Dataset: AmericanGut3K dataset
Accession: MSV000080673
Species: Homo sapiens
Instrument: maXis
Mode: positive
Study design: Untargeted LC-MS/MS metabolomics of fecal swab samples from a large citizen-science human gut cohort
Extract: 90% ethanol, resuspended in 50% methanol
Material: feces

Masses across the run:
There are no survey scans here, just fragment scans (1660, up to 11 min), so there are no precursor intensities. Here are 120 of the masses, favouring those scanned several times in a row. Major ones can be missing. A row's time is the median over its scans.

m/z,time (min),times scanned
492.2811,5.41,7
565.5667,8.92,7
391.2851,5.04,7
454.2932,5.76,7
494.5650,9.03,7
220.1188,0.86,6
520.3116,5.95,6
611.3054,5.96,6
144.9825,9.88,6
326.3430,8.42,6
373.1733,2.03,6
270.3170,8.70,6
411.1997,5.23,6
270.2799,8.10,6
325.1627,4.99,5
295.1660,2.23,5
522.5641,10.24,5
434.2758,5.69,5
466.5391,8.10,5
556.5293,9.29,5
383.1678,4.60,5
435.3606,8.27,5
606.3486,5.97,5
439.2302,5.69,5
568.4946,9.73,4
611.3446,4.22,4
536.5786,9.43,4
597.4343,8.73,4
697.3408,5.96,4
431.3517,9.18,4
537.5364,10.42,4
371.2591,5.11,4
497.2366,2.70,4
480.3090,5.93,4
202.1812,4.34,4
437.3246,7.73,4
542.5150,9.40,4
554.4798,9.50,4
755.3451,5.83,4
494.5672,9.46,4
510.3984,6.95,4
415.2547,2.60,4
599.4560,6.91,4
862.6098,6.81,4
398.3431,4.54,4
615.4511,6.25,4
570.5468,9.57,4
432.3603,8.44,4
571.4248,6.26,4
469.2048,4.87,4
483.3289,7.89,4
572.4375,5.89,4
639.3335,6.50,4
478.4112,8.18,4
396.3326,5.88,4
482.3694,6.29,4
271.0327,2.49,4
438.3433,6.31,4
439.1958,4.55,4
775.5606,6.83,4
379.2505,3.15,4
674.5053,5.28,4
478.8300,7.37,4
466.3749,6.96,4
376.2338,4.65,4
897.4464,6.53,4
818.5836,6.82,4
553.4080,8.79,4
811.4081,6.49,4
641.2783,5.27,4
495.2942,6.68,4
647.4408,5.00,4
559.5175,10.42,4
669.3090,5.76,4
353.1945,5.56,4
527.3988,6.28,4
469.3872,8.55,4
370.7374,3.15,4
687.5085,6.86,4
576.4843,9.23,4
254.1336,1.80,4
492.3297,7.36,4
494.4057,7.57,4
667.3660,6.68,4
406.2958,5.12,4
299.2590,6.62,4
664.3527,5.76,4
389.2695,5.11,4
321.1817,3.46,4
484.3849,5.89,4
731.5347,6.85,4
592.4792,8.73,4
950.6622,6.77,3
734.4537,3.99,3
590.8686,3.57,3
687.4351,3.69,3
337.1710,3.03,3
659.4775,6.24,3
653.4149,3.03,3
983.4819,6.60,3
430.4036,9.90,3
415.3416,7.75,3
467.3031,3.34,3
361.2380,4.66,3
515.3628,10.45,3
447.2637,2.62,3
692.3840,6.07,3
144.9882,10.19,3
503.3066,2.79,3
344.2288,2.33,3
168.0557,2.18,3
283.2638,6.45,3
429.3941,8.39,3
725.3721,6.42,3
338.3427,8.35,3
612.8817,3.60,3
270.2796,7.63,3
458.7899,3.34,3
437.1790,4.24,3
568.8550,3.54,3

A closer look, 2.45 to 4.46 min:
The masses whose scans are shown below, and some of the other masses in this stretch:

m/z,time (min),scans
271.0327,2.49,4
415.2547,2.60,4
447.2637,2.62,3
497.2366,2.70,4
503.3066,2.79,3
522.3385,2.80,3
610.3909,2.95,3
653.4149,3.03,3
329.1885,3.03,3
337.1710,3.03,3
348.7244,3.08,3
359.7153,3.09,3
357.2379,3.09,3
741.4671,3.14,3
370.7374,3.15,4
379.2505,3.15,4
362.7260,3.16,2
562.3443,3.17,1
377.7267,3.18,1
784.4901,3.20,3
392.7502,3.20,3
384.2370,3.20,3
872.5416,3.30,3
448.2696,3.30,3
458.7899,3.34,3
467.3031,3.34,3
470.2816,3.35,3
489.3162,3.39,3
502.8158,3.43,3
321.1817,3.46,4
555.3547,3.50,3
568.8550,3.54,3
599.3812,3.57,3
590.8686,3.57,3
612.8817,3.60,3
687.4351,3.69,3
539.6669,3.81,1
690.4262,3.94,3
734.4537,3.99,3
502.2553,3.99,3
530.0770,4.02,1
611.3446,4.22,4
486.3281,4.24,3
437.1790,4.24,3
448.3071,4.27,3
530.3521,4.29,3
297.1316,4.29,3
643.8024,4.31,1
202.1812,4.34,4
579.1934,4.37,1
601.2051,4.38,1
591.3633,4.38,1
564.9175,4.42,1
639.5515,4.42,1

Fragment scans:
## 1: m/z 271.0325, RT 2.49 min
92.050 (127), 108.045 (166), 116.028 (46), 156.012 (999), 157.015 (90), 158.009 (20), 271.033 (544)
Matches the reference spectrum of sulfamethizole. Formula C9H10N4O2S2, ion [M+H]+, structure Cc1nnc(NS(=O)(=O)c2ccc(N)cc2)s1. Compound class: Benzenoids > Benzene and substituted derivatives.
Peaks:
  m/z 116.028 C3H6N3S+
  m/z 158.009 C6H8NS2+
  m/z 271.033 C9H11N4O2S2+ (precursor)

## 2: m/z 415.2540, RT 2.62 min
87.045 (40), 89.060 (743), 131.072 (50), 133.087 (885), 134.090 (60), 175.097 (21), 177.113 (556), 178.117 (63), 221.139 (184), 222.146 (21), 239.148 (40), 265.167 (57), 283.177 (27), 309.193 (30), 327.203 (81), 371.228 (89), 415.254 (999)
C18H38O10, seen as [M+H]+. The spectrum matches Nonaethylene glycol, OCCOCCOCCOCCOCCOCCOCCOCCOCCO (MSI level 2). Belongs to Organic oxygen compounds > Organooxygen compounds.
Peaks:
  m/z 87.045 C4H7O2+
  m/z 89.060 C4H9O2+ (piece *CCOCCO)
  m/z 175.097 C8H15O4+
  m/z 177.113 C8H17O4+ (piece *CCOCCOCCOCCO)
  m/z 221.139 C10H21O5+ (piece *CCOCCOCCOCCOCCO)
  m/z 239.148 C10H23O6+ (piece *OCCOCCOCCOCCOCCO)
  m/z 327.203 C14H31O8+ (piece *OCCOCCOCCOCCOCCOCCOCCO)
  m/z 371.228 C16H35O9+
  m/z 415.254 C18H39O10+ (precursor)

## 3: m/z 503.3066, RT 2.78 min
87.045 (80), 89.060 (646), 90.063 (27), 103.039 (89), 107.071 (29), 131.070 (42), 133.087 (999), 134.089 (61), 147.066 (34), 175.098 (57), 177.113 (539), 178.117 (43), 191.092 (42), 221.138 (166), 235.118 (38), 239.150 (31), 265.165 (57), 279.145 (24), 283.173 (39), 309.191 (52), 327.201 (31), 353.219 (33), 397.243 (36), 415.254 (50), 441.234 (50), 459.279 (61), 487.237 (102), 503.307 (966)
C22H46O12, [M+H]+: undecaethylene glycol or an isomer (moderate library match). OCCOCCOCCOCCOCCOCCOCCOCCOCCOCCOCCO. Compound class: Organic oxygen compounds > Organooxygen compounds.
Peaks:
  m/z 87.045 C4H7O2+
  m/z 89.060 C4H9O2+
  m/z 131.070 C6H11O3+
  m/z 177.113 C8H17O4+
  m/z 221.138 C10H21O5+
  m/z 265.165 C12H25O6+
  m/z 283.173 C12H27O7+
  m/z 327.201 C14H31O8+
  m/z 503.307 C22H47O12+ (precursor)

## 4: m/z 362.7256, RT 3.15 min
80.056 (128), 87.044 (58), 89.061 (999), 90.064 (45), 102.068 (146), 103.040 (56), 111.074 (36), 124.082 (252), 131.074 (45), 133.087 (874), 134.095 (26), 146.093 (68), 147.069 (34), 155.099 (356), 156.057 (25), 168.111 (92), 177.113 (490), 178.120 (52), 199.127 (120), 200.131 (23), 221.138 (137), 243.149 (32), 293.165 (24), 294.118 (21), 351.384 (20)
Fragments with one fitting formula: 103.040 C4H7O3+, 87.044 C4H7O2+.

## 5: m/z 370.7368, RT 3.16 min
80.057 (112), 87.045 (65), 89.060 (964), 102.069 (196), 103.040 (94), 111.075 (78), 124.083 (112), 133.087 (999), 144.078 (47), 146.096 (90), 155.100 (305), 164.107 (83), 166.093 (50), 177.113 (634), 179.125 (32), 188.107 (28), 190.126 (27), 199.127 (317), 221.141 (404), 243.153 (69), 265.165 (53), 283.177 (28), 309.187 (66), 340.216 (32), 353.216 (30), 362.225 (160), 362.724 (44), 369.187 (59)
Fragments with one fitting formula: 146.096 C10H12N+, 89.060 C4H9O2+.

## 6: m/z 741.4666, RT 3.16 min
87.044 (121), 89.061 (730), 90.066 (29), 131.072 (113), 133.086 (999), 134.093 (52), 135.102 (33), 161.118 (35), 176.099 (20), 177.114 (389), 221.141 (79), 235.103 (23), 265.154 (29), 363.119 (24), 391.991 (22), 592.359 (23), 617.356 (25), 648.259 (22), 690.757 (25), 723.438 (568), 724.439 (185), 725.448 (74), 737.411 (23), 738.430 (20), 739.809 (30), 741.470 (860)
Fragments with one fitting formula: 87.044 C4H7O2+.

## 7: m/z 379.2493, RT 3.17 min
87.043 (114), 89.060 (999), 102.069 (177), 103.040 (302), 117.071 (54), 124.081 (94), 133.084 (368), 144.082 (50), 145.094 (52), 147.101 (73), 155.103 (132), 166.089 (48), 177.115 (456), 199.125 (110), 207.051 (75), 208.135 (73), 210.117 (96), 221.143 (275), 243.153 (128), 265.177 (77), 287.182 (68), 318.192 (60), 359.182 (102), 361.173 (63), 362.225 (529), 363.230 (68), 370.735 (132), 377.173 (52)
Ion formula probably C22H35O5+. This scan alone may not settle the call.

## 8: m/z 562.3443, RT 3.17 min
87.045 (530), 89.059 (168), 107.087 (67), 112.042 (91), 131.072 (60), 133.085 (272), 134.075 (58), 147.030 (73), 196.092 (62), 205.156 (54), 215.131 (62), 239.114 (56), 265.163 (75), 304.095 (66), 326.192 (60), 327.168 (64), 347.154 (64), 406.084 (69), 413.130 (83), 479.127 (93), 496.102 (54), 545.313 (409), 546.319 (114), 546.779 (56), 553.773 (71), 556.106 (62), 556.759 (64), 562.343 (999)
C24H52NO13+; most likely C24H48O13 as [M+NH4]+. No structure assigned. Likely class: Organooxygen compounds. This scan alone may not settle the call.
Possible structures for C24H48O13 [M+NH4]+ (probability):
  0.19 CC(=O)OCCOCCOCCOCCOCCOCCOCCOCCOCCOCCOCCO (in silico)
  0.81 none of these
Peaks:
  m/z 87.045 C4H7O2+
  m/z 89.059 C4H9O2+
  m/z 215.131 C14H17NO+•
  m/z 239.114 C9H19O7+
  m/z 265.163 C12H25O6+
  m/z 347.154 C12H27O11+
  m/z 545.313 C24H49O13+
  m/z 562.343 C24H52NO13+ (precursor)

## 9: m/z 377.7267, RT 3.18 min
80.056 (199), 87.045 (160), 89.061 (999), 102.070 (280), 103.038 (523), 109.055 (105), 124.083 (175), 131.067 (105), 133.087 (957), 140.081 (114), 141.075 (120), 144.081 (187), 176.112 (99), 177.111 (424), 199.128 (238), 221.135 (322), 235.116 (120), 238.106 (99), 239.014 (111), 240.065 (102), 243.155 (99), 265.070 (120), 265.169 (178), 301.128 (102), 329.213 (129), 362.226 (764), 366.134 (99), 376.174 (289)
Fragments with one fitting formula: 144.081 C10H10N+, 140.081 C6H10N3O+, 87.045 C4H7O2+.

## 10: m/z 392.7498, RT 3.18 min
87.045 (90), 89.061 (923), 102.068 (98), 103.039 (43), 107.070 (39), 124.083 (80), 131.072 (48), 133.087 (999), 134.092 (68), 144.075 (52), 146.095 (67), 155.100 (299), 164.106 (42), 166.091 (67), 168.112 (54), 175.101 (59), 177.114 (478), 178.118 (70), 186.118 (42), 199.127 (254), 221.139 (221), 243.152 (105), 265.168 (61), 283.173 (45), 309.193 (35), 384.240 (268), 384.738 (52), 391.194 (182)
Fragments with one fitting formula: 146.095 C10H12N+, 89.061 C4H9O2+, 87.045 C4H7O2+.

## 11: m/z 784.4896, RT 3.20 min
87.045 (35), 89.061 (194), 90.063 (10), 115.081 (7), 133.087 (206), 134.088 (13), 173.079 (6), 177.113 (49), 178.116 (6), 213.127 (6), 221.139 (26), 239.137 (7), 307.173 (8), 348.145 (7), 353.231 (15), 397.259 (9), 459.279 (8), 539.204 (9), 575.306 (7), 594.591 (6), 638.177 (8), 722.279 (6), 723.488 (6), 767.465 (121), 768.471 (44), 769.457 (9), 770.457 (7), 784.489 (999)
Ion formula probably C34H74NO18+. This scan alone may not settle the call.

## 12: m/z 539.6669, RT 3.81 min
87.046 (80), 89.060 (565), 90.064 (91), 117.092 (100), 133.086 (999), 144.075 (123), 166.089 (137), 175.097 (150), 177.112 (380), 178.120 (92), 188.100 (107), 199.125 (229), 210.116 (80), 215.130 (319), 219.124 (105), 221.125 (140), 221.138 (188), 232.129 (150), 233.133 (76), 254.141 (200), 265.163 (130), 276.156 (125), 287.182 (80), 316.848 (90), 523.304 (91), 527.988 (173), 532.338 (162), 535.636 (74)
Fragments with one fitting formula: 89.060 C4H9O2+.

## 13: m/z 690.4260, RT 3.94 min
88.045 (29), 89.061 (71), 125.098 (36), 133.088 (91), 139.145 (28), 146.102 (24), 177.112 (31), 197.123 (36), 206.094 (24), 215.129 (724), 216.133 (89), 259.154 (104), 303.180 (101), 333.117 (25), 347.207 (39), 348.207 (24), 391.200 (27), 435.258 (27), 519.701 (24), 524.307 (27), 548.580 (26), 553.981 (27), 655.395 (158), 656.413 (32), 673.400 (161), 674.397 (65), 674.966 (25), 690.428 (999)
C31H64NO15+; most likely C31H60O15 as [M+NH4]+. No structure assigned.
Possible structures for C31H60O15 [M+NH4]+ (probability):
  0.19 O=C(O)CCCCCCCC(=O)OCCOCCOCCOCCOCCOCCOCCOCCOCCOCCOCCO (in silico)
  0.81 none of these
Peaks:
  m/z 177.112 C8H17O4+
  m/z 215.129 C11H19O4+
  m/z 259.154 C13H23O5+
  m/z 303.180 C15H27O6+
  m/z 347.207 C17H31O7+
  m/z 673.400 C31H61O15+
  m/z 674.397 C30H60NO15+
  m/z 690.428 C31H64NO15+ (precursor)

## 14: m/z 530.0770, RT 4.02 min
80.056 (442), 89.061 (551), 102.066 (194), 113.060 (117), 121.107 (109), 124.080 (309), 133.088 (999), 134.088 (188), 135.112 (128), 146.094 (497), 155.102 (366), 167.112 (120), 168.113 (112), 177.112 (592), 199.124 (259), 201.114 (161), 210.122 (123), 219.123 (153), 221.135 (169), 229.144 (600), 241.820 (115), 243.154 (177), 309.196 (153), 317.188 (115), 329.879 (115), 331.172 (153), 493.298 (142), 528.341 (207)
Fragments with one fitting formula: 135.112 C5H15N2O2+, 113.060 C6H9O2+.

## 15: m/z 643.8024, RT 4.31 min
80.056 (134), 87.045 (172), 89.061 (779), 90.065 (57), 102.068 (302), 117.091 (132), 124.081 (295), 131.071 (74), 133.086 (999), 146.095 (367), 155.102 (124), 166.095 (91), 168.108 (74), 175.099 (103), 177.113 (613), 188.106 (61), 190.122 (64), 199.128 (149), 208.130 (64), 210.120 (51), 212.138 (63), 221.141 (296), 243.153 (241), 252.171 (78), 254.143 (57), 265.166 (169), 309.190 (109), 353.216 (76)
Fragments with one fitting formula: 131.071 C6H11O3+, 117.091 C6H13O2+, 87.045 C4H7O2+.

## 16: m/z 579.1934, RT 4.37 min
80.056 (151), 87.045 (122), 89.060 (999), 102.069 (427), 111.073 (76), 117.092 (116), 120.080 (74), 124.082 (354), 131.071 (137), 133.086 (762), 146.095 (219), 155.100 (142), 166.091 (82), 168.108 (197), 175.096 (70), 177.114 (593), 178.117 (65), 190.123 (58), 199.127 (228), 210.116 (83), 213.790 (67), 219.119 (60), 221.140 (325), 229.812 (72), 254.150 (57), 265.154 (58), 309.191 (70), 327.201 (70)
Fragments with one fitting formula: 131.071 C6H11O3+, 120.080 C8H10N+, 117.092 C6H13O2+, 89.060 C4H9O2+, 87.045 C4H7O2+.

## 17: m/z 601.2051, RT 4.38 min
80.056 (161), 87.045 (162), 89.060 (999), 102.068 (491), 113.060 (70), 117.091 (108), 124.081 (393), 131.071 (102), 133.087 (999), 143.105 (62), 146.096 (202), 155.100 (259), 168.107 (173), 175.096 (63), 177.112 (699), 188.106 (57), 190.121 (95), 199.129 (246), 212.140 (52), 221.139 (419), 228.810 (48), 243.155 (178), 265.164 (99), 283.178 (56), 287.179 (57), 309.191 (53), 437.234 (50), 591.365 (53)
Fragments with one fitting formula: 146.096 C10H12N+, 131.071 C6H11O3+, 117.091 C6H13O2+, 89.060 C4H9O2+.

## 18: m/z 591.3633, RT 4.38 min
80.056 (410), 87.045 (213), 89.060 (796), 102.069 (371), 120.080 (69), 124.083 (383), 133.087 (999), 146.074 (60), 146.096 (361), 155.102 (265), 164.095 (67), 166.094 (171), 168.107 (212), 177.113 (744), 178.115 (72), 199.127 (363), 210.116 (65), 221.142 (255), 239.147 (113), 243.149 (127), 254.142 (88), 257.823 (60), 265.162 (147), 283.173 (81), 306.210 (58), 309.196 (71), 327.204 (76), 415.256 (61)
Fragments with one fitting formula: 146.096 C10H12N+, 120.080 C8H10N+, 89.060 C4H9O2+.

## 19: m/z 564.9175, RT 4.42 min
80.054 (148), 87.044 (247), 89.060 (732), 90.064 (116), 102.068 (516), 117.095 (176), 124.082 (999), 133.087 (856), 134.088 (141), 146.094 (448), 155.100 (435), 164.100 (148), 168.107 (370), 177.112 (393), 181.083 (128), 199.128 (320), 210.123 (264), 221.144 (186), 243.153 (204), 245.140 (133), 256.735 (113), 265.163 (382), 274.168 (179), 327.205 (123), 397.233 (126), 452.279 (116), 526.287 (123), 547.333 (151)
Fragments with one fitting formula: 89.060 C4H9O2+, 87.044 C4H7O2+.

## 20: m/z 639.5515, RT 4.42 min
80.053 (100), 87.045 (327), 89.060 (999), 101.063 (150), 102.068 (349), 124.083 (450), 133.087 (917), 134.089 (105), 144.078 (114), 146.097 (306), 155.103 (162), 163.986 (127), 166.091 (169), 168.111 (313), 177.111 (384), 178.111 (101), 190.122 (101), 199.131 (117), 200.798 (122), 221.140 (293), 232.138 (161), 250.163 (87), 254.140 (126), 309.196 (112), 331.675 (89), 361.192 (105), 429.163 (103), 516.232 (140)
Fragments with one fitting formula: 146.097 C10H12N+, 89.060 C4H9O2+.

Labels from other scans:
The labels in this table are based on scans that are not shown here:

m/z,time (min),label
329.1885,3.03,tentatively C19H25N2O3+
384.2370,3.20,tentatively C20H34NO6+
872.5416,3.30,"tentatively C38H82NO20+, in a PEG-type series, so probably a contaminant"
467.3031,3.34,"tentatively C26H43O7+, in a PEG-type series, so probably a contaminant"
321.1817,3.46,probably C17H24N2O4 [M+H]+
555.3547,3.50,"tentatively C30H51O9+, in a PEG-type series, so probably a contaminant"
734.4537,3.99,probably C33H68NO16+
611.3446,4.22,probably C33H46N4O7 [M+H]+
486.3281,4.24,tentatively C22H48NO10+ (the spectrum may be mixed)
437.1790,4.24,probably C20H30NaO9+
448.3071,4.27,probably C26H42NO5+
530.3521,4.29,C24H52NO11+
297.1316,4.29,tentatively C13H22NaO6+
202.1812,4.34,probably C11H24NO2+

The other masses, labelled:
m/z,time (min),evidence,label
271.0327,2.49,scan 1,"putatively sulfamethizole, C9H10N4O2S2 [M+H]+, often an added standard"
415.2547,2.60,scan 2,"putatively Nonaethylene glycol, C18H38O10 [M+H]+, usually a lab contaminant"
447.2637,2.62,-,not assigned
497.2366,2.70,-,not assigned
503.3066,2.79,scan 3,"tentatively undecaethylene glycol or an isomer, C22H46O12 [M+H]+, usually a lab contaminant"
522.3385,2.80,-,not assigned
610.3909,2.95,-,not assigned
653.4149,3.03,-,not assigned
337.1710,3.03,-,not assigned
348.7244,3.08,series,"probably a PEG-type polymer or detergent, in a series 44.026 Da apart in neutral mass"
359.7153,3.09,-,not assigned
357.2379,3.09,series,"probably a PEG-type polymer or detergent, in a series 44.026 Da apart in neutral mass"
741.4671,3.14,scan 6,not assigned
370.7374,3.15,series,"probably a PEG-type polymer or detergent, in a series 44.026 Da apart in neutral mass"
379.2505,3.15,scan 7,"tentatively C22H35O5+, in a PEG-type series, so probably a contaminant"
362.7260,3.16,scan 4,not assigned
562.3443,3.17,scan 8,probably C24H48O13 [M+NH4]+
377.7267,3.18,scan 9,not assigned
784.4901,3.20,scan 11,"tentatively C34H74NO18+, in a PEG-type series, so probably a contaminant"
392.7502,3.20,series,"probably a PEG-type polymer or detergent, in a series 44.026 Da apart in neutral mass"
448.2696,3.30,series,"probably a PEG-type polymer or detergent, in a series 44.026 Da apart in neutral mass"
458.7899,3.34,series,"probably a PEG-type polymer or detergent, in a series 44.026 Da apart in neutral mass"
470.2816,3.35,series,"probably a PEG-type polymer or detergent, in a series 44.026 Da apart in neutral mass"
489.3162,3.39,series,"probably a PEG-type polymer or detergent, in a series 44.026 Da apart in neutral mass"
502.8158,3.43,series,"probably a PEG-type polymer or detergent, in a series 44.026 Da apart in neutral mass"
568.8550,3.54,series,"probably a PEG-type polymer or detergent, in a series 44.026 Da apart in neutral mass"
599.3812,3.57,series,"probably a PEG-type polymer or detergent, in a series 44.026 Da apart in neutral mass"
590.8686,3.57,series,"probably a PEG-type polymer or detergent, in a series 44.026 Da apart in neutral mass"
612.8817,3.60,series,"probably a PEG-type polymer or detergent, in a series 44.026 Da apart in neutral mass"
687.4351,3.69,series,"probably a PEG-type polymer or detergent, in a series 44.026 Da apart in neutral mass"
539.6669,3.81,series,"probably a PEG-type polymer or detergent, in a series 44.026 Da apart in neutral mass"
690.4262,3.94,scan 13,probably C31H60O15 [M+NH4]+
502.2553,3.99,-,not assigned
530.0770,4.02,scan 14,not assigned
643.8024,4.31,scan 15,not assigned
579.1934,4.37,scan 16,not assigned
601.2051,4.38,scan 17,not assigned
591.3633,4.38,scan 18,not assigned
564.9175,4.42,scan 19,not assigned
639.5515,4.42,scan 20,not assigned